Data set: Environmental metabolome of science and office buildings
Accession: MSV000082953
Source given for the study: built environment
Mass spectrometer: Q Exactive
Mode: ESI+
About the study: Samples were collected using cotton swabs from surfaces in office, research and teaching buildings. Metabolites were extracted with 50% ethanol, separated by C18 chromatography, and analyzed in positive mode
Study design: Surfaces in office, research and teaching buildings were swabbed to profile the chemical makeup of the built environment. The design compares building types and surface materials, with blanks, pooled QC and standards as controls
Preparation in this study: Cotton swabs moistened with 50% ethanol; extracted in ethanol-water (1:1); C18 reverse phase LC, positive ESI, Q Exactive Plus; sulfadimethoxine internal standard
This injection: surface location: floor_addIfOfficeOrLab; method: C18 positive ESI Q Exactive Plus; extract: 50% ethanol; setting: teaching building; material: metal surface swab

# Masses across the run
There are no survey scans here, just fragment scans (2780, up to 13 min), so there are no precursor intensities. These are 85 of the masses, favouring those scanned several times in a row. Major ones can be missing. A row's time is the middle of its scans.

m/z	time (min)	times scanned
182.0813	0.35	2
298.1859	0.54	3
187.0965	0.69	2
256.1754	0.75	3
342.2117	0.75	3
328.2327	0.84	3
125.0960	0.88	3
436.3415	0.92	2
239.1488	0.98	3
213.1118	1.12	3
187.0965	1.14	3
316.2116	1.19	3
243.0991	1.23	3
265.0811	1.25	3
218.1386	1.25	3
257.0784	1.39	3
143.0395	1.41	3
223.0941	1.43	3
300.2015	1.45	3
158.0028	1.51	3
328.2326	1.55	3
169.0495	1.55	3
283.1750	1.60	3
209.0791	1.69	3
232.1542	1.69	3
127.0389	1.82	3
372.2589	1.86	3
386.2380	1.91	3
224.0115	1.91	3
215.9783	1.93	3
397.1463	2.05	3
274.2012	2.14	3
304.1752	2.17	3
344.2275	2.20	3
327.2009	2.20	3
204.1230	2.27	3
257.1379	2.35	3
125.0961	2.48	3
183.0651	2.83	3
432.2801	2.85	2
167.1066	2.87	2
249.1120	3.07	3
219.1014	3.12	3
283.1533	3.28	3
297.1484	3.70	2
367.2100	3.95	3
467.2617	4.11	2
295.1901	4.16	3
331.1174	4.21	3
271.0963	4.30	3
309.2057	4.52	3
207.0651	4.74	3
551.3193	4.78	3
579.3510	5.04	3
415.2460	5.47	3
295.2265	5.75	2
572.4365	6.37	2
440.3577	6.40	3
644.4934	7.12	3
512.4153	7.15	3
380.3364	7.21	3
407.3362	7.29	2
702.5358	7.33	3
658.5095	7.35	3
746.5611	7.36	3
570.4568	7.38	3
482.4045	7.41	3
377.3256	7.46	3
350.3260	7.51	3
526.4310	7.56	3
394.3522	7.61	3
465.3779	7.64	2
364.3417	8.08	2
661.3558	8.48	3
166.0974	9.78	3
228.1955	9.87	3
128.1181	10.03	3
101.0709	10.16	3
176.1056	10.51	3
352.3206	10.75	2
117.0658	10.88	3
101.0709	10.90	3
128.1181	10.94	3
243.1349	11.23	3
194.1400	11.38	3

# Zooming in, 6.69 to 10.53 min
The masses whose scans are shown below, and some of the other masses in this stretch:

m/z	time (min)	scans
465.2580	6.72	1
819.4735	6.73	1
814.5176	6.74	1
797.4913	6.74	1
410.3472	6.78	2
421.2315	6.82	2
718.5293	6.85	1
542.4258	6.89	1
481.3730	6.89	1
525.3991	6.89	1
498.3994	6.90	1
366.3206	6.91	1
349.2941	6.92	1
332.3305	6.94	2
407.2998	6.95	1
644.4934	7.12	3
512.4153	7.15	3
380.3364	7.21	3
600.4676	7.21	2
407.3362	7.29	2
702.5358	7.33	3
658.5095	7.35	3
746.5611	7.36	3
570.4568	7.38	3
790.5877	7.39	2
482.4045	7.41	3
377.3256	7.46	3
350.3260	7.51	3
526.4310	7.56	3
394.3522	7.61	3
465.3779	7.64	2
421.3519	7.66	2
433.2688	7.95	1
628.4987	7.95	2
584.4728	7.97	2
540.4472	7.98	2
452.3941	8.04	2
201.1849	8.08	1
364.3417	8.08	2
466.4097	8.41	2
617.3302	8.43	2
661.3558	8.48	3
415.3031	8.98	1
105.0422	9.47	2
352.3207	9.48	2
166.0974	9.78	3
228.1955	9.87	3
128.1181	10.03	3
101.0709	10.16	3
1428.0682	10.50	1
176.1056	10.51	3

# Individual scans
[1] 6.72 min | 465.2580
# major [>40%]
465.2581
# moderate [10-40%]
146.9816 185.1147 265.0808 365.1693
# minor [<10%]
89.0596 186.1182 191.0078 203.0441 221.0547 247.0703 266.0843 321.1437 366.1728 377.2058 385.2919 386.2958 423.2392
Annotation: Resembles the [M+Na]+ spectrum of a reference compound (CCCCOCCOP(=O)(OCCOCCCC)OCCOCCC(C)O, m/z 437.2275); the precursor differs by +C2H4. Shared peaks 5, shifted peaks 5. Likely C20H43O8P, observed as [M+Na]+. The formula is firmer than the structure.
Assigned peaks: 146.9816 C2H5NaO4P+ | 185.1147 C8H18NaO3+ | 203.0441 C6H13NaO4P+ | 221.0547 C6H15NaO5P+ | 247.0703 C8H17NaO5P+ | 265.0808 C8H19NaO6P+ | 321.1437 C12H27NaO6P+ | 365.1693 C14H31NaO7P+ | 465.2581 C20H43NaO8P+ (precursor)

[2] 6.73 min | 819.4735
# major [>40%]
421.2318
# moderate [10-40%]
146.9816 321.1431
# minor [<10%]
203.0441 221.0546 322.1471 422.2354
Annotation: Composition C36H78NaO14P2+; not identified further. Estimated probability 0.99. Class: Organic phosphoric acids and derivatives.
Assigned peaks: 221.0546 C6H15NaO5P+ | 321.1431 C12H27NaO6P+ | 421.2318 C18H39NaO7P+

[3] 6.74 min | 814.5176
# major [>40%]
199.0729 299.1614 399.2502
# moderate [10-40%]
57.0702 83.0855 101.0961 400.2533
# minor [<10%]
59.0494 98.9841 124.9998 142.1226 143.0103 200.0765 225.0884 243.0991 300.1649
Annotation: Tentatively Tri(butoxyethyl)phosphate, CCCCOCCOP(=O)(OCCOCCCC)OCCOCCCC (C18H39O7P, [2M+NH4]+). Another ion of the same compound would help confirm this. Estimated probability 0.51.
Assigned peaks: 57.0702 C4H9+ | 83.0855 C6H11+ | 98.9841 H4O4P+ | 101.0961 C6H13O+ | 143.0103 C2H8O5P+ | 199.0729 C6H16O5P+ | 299.1614 C12H28O6P+ | 399.2502 C18H40O7P+

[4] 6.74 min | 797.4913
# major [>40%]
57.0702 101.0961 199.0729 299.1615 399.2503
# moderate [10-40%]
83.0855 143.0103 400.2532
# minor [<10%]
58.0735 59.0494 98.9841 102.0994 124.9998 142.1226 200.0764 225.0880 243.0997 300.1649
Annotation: Elutes with scan 3, and together they fit one molecule, C18H39O7P, as [2M+NH4]+ there and [2M+H]+ here. So this ion is probably C36H79O14P2+.
Assigned peaks: 57.0702 C4H9+ | 59.0494 C3H7O+ | 83.0855 C6H11+ | 98.9841 H4O4P+ | 101.0961 C6H13O+ | 143.0103 C2H8O5P+ | 199.0729 C6H16O5P+ | 299.1615 C12H28O6P+ | 399.2503 C18H40O7P+

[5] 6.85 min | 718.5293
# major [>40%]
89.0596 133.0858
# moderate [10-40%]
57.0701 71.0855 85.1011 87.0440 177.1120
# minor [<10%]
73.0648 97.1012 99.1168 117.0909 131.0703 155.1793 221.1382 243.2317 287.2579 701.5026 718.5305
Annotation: Likely formula C35H72O13 ([M+NH4]+, ion C35H76NO13+). Estimated probability 0.99. Class: Organooxygen compounds.
Chance of each structure for C35H72O13 [M+NH4]+: CCCCCCCCCCCOCCOCCOCCOCCOCCOCCOCCOCCOCCOCCOCCOCCO, p=0.48 | something else, p=0.52
Assigned peaks: 57.0701 C4H9+ | 71.0855 C5H11+ | 73.0648 C4H9O+ | 85.1011 C6H13+ | 87.0440 C4H7O2+ | 89.0596 C4H9O2+ | 99.1168 C7H15+ | 117.0909 C6H13O2+ | 133.0858 C6H13O3+ | 177.1120 C8H17O4+ | 221.1382 C10H21O5+ | 243.2317 C15H31O2+ | 287.2579 C17H35O3+ | 718.5305 C35H76NO13+ (precursor)

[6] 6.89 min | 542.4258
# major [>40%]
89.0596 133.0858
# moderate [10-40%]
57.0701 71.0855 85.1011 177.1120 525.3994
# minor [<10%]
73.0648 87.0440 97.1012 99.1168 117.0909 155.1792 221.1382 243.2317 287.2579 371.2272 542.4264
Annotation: [M+NH4]+ of C27H56O9; a weak lead is CCCCCCCCCCCOCCOCCOCCOCCOCCOCCOCCOCCO or something close to it. Estimated probability 0.60. Class: Organooxygen compounds.
Assigned peaks: 57.0701 C4H9+ | 71.0855 C5H11+ | 73.0648 C4H9O+ | 85.1011 C6H13+ | 87.0440 C4H7O2+ | 89.0596 C4H9O2+ | 99.1168 C7H15+ | 117.0909 C6H13O2+ | 133.0858 C6H13O3+ | 155.1792 C11H23+ | 177.1120 C8H17O4+ | 221.1382 C10H21O5+ | 243.2317 C15H31O2+ | 287.2579 C17H35O3+ | 371.2272 C16H35O9+ | 525.3994 C27H57O9+ loss of NH3 | 542.4264 C27H60NO9+ (precursor)

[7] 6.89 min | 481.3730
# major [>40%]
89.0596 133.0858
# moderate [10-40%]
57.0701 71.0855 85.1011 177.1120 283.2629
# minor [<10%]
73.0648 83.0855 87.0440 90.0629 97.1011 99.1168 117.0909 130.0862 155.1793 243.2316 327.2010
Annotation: Likely formula C25H52O8 ([M+H]+, ion C25H53O8+). Estimated probability 0.97. Class: Organooxygen compounds.
Assigned peaks: 57.0701 C4H9+ | 71.0855 C5H11+ | 73.0648 C4H9O+ | 85.1011 C6H13+ | 89.0596 C4H9O2+ | 99.1168 C7H15+ | 133.0858 C6H13O3+ | 177.1120 C8H17O4+

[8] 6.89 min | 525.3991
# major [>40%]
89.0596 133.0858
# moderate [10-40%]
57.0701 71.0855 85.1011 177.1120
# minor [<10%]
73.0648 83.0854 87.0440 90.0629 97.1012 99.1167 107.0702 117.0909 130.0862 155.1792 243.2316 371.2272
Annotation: Appears at about the same time as scan 6, and the two masses fit one molecule, C27H56O9, as [M+NH4]+ there and [M+H]+ here. The ion is then C27H57O9+.
Assigned peaks: 57.0701 C4H9+ | 71.0855 C5H11+ | 73.0648 C4H9O+ | 85.1011 C6H13+ | 87.0440 C4H7O2+ | 89.0596 C4H9O2+ | 117.0909 C6H13O2+ | 133.0858 C6H13O3+ | 177.1120 C8H17O4+

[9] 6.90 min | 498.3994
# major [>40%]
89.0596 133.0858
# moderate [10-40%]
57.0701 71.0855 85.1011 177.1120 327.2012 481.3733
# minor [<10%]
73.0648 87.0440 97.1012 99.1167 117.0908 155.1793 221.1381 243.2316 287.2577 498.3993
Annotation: Appears at about the same time as scan 7, and together they fit one molecule, C25H52O8, as [M+H]+ there and [M+NH4]+ here. [M+NH4]+ of C25H52O8; a weak lead is CCCCCCCCCCCOCCOCCOCCOCCOCCOCCOCCO or something close to it. Estimated probability 0.54.
Assigned peaks: 57.0701 C4H9+ | 71.0855 C5H11+ | 73.0648 C4H9O+ | 85.1011 C6H13+ | 89.0596 C4H9O2+ | 99.1167 C7H15+ | 117.0908 C6H13O2+ | 133.0858 C6H13O3+ | 177.1120 C8H17O4+ | 243.2316 C15H31O2+ | 327.2012 C14H31O8+ | 481.3733 C25H53O8+ loss of NH3 | 498.3993 C25H56NO8+ (precursor)

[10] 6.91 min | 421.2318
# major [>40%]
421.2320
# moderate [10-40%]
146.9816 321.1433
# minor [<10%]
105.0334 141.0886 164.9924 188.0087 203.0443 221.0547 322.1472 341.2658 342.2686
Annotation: Likely formula C18H39O7P ([M+Na]+, ion C18H39NaO7P+). Estimated probability 1.00. Class: Organic phosphoric acids and derivatives.
Chance of each structure for C18H39O7P [M+Na]+: Tri(butoxyethyl)phosphate, CCCCOCCOP(=O)(OCCOCCCC)OCCOCCCC, p=0.17 | something else, p=0.83
Assigned peaks: 141.0886 C6H14NaO2+ | 146.9816 C2H5NaO4P+ | 203.0443 C6H13NaO4P+ | 221.0547 C6H15NaO5P+ | 321.1433 C12H27NaO6P+ | 341.2658 C18H38NaO4+ loss of HPO3 | 421.2320 C18H39NaO7P+ (precursor)

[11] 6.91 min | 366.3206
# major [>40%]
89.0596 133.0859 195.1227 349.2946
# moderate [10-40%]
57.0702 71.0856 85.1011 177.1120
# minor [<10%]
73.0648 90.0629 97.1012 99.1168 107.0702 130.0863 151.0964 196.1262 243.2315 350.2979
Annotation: Likely formula C19H40O5 ([M+NH4]+, ion C19H44NO5+). Estimated probability 1.00.
Chance of each structure for C19H40O5 [M+NH4]+: 2-[2-[2-(2-undecoxyethoxy)ethoxy]ethoxy]ethanol, CCCCCCCCCCCOCCOCCOCCOCCO, p=0.50 | 2-[2-[2-[2-(9-methyldecoxy)ethoxy]ethoxy]ethoxy]ethanol, CC(C)CCCCCCCCOCCOCCOCCOCCO, p=0.04 | something else, p=0.46
Assigned peaks: 57.0702 C4H9+ | 71.0856 C5H11+ | 85.1011 C6H13+ | 107.0702 C4H11O3+ | 151.0964 C6H15O4+ | 195.1227 C8H19O5+ | 349.2946 C19H41O5+ loss of NH3

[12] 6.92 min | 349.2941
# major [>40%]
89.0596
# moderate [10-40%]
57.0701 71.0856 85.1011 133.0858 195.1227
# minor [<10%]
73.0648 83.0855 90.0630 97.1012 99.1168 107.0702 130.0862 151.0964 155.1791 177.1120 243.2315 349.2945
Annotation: Appears at about the same time as scan 11, and the two masses fit one molecule, C19H40O5, as [M+NH4]+ there and [M+H]+ here. The ion is then C19H41O5+.
Assigned peaks: 57.0701 C4H9+ | 71.0856 C5H11+ | 73.0648 C4H9O+ | 83.0855 C6H11+ | 85.1011 C6H13+ | 97.1012 C7H13+ | 99.1168 C7H15+ | 107.0702 C4H11O3+ | 151.0964 C6H15O4+ | 155.1791 C11H23+ | 195.1227 C8H19O5+ | 243.2315 C15H31O2+ | 349.2945 C19H41O5+ (precursor)

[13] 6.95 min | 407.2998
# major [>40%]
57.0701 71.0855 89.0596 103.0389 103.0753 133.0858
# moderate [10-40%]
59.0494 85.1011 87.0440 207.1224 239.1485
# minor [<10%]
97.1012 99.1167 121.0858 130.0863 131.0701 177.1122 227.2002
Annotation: Likely formula C21H42O7 ([M+H]+, ion C21H43O7+). Estimated probability 0.98.
Chance of each structure for C21H42O7 [M+H]+: CCCCCCCCCCCOCCOCCOCCOCCOCC(=O)O, p=0.12 | something else, p=0.88
Assigned peaks: 57.0701 C4H9+ | 59.0494 C3H7O+ | 71.0855 C5H11+ | 85.1011 C6H13+ | 87.0440 C4H7O2+ | 89.0596 C4H9O2+ | 97.1012 C7H13+ | 99.1167 C7H15+ | 103.0389 C4H7O3+ | 103.0753 C5H11O2+ | 121.0858 C5H13O3+ | 131.0701 C6H11O3+ | 133.0858 C6H13O3+ | 177.1122 C8H17O4+ | 207.1224 C9H19O5+ | 227.2002 C14H27O2+ | 239.1485 C10H23O6+

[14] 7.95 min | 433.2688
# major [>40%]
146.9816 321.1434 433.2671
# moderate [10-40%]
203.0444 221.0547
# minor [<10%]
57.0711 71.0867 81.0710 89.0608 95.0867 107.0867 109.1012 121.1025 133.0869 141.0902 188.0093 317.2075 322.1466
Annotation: Likely formula C20H43O6P ([M+Na]+, ion C20H43NaO6P+). Estimated probability 0.96.
Chance of each structure for C20H43O6P [M+Na]+: CCCCCCCCOP(=O)(OCCOCCCC)OCCOCCCC (in silico), p=0.08 | CCCCOCCOP(=O)(OCCOCCCC)OCC(CC)CCCC (in silico), p=0.08 | something else, p=0.84
Assigned peaks: 109.1012 C8H13+ | 146.9816 C2H5NaO4P+ | 203.0444 C6H13NaO4P+ | 221.0547 C6H15NaO5P+ | 321.1434 C12H27NaO6P+ | 433.2671 C20H43NaO6P+ (precursor)

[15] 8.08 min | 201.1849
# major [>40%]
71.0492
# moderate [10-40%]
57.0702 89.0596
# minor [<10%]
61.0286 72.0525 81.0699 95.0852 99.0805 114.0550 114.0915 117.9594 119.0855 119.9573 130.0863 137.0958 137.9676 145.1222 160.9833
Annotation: Likely formula C12H24O2 ([M+H]+, ion C12H25O2+). Estimated probability 0.92.
Assigned peaks: 57.0702 C4H9+ | 61.0286 C2H5O2+ | 71.0492 C4H7O+

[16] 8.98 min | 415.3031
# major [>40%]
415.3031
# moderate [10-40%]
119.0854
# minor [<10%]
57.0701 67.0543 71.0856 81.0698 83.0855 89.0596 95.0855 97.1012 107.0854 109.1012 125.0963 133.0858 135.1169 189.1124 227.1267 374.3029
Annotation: Fragments with one fitting formula: 135.1169 C10H15+, 133.0858 C6H13O3+, 125.0963 C8H13O+, 119.0854 C9H11+, 109.1012 C8H13+, 107.0854 C8H11+, 97.1012 C7H13+, 95.0855 C7H11+, 89.0596 C4H9O2+, 83.0855 C6H11+, 81.0698 C6H9+, 71.0856 C5H11+, 67.0543 C5H7+, 57.0701 C4H9+. Possible markers: 133.0858 (polyethylene glycol unit), 89.0596 (polyethylene glycol unit).

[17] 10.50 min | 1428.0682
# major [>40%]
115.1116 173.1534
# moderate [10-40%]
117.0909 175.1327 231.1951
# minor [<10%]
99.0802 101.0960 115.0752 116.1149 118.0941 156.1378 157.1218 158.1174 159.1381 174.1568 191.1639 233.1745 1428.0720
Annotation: Fragments with one fitting formula: 173.1534 C10H21O2+, 117.0909 C6H13O2+, 115.1116 C7H15O+, 115.0752 C6H11O2+.

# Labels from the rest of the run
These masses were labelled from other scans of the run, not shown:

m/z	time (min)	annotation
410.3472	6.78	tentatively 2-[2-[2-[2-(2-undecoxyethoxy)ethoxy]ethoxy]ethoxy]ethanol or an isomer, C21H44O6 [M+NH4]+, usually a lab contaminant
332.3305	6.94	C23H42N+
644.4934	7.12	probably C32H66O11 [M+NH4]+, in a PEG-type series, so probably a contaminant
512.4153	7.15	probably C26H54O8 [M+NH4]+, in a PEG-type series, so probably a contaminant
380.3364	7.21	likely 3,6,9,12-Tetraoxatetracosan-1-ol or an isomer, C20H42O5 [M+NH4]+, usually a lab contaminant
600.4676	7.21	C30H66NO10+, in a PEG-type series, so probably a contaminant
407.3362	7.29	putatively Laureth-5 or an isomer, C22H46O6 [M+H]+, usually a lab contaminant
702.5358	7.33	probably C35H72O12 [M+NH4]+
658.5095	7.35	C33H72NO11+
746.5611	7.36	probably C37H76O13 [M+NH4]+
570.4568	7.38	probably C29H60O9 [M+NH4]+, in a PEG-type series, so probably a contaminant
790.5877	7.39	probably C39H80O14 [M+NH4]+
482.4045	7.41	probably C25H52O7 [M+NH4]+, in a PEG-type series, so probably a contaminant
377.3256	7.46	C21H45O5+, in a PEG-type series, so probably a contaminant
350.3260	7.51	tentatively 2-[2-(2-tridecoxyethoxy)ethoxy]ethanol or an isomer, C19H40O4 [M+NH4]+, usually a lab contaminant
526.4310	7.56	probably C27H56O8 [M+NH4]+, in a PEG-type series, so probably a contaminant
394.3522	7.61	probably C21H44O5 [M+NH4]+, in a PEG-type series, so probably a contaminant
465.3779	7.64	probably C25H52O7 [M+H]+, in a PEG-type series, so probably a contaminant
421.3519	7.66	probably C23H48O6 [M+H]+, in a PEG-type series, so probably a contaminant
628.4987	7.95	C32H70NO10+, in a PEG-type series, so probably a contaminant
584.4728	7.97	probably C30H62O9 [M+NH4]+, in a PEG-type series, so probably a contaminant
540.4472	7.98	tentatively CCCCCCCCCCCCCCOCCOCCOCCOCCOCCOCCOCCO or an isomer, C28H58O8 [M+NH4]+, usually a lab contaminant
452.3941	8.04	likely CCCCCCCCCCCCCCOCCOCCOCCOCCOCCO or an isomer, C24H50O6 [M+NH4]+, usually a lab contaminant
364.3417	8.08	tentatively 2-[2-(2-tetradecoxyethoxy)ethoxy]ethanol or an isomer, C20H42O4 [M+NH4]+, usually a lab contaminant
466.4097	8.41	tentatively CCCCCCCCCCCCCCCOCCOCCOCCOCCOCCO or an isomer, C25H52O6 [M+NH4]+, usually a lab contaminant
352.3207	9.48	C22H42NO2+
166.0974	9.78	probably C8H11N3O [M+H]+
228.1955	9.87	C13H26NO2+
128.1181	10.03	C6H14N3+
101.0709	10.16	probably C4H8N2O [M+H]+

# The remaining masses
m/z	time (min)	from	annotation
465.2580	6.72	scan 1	probably C20H43O8P [M+Na]+
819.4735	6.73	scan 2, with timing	probably [2M+Na]+ of the molecule that gives 814.5176 (tentatively Tri(butoxyethyl)phosphate), usually a lab contaminant
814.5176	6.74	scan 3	tentatively Tri(butoxyethyl)phosphate, C18H39O7P [2M+NH4]+, usually a lab contaminant
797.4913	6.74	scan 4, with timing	probably [2M+H]+ of the molecule that gives 814.5176 (tentatively Tri(butoxyethyl)phosphate), usually a lab contaminant
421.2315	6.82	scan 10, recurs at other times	probably C18H39O7P [M+Na]+ (perhaps background, or a peak's tail)
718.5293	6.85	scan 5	probably C35H72O13 [M+NH4]+, in a PEG-type series, so probably a contaminant
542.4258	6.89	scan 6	tentatively CCCCCCCCCCCOCCOCCOCCOCCOCCOCCOCCOCCO or an isomer, C27H56O9 [M+NH4]+, usually a lab contaminant
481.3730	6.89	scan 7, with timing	probably [M+H]+ of the molecule that gives 498.3994 (tentatively CCCCCCCCCCCOCCOCCOCCOCCOCCOCCOCCO or an isomer), usually a lab contaminant
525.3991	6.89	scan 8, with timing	probably [M+H]+ of the molecule that gives 542.4258 (tentatively CCCCCCCCCCCOCCOCCOCCOCCOCCOCCOCCOCCO or an isomer), usually a lab contaminant
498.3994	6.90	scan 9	tentatively CCCCCCCCCCCOCCOCCOCCOCCOCCOCCOCCO or an isomer, C25H52O8 [M+NH4]+, usually a lab contaminant
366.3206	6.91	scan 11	probably C19H40O5 [M+NH4]+, in a PEG-type series, so probably a contaminant
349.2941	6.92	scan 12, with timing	probably [M+H]+ of the molecule that gives 366.3206 (C19H40O5), in a PEG-type series, so probably a contaminant
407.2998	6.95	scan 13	probably C21H42O7 [M+H]+
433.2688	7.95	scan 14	probably C20H43O6P [M+Na]+
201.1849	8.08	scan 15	probably C12H24O2 [M+H]+
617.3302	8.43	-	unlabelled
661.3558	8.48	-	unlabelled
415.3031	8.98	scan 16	unlabelled
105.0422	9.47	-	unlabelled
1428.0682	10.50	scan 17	unlabelled
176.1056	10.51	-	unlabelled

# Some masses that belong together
- At 6.74 min, 3 masses probably come from one molecule, tentatively Tri(butoxyethyl)phosphate (C18H39O7P), usually a lab contaminant: 814.5176 [2M+NH4]+, 797.4913 [2M+H]+ and 819.4735 [2M+Na]+.
- At 6.89 min, 2 masses probably come from one molecule, tentatively CCCCCCCCCCCOCCOCCOCCOCCOCCOCCOCCOCCO or an isomer (C27H56O9), usually a lab contaminant: 542.4258 [M+NH4]+ and 525.3991 [M+H]+.
- At 6.90 min, 2 masses probably come from one molecule, tentatively CCCCCCCCCCCOCCOCCOCCOCCOCCOCCOCCO or an isomer (C25H52O8), usually a lab contaminant: 498.3994 [M+NH4]+ and 481.3730 [M+H]+.
- At 6.91 min, 2 masses probably come from one molecule, C19H40O5, in a PEG-type series, so probably a contaminant: 366.3206 [M+NH4]+ and 349.2941 [M+H]+.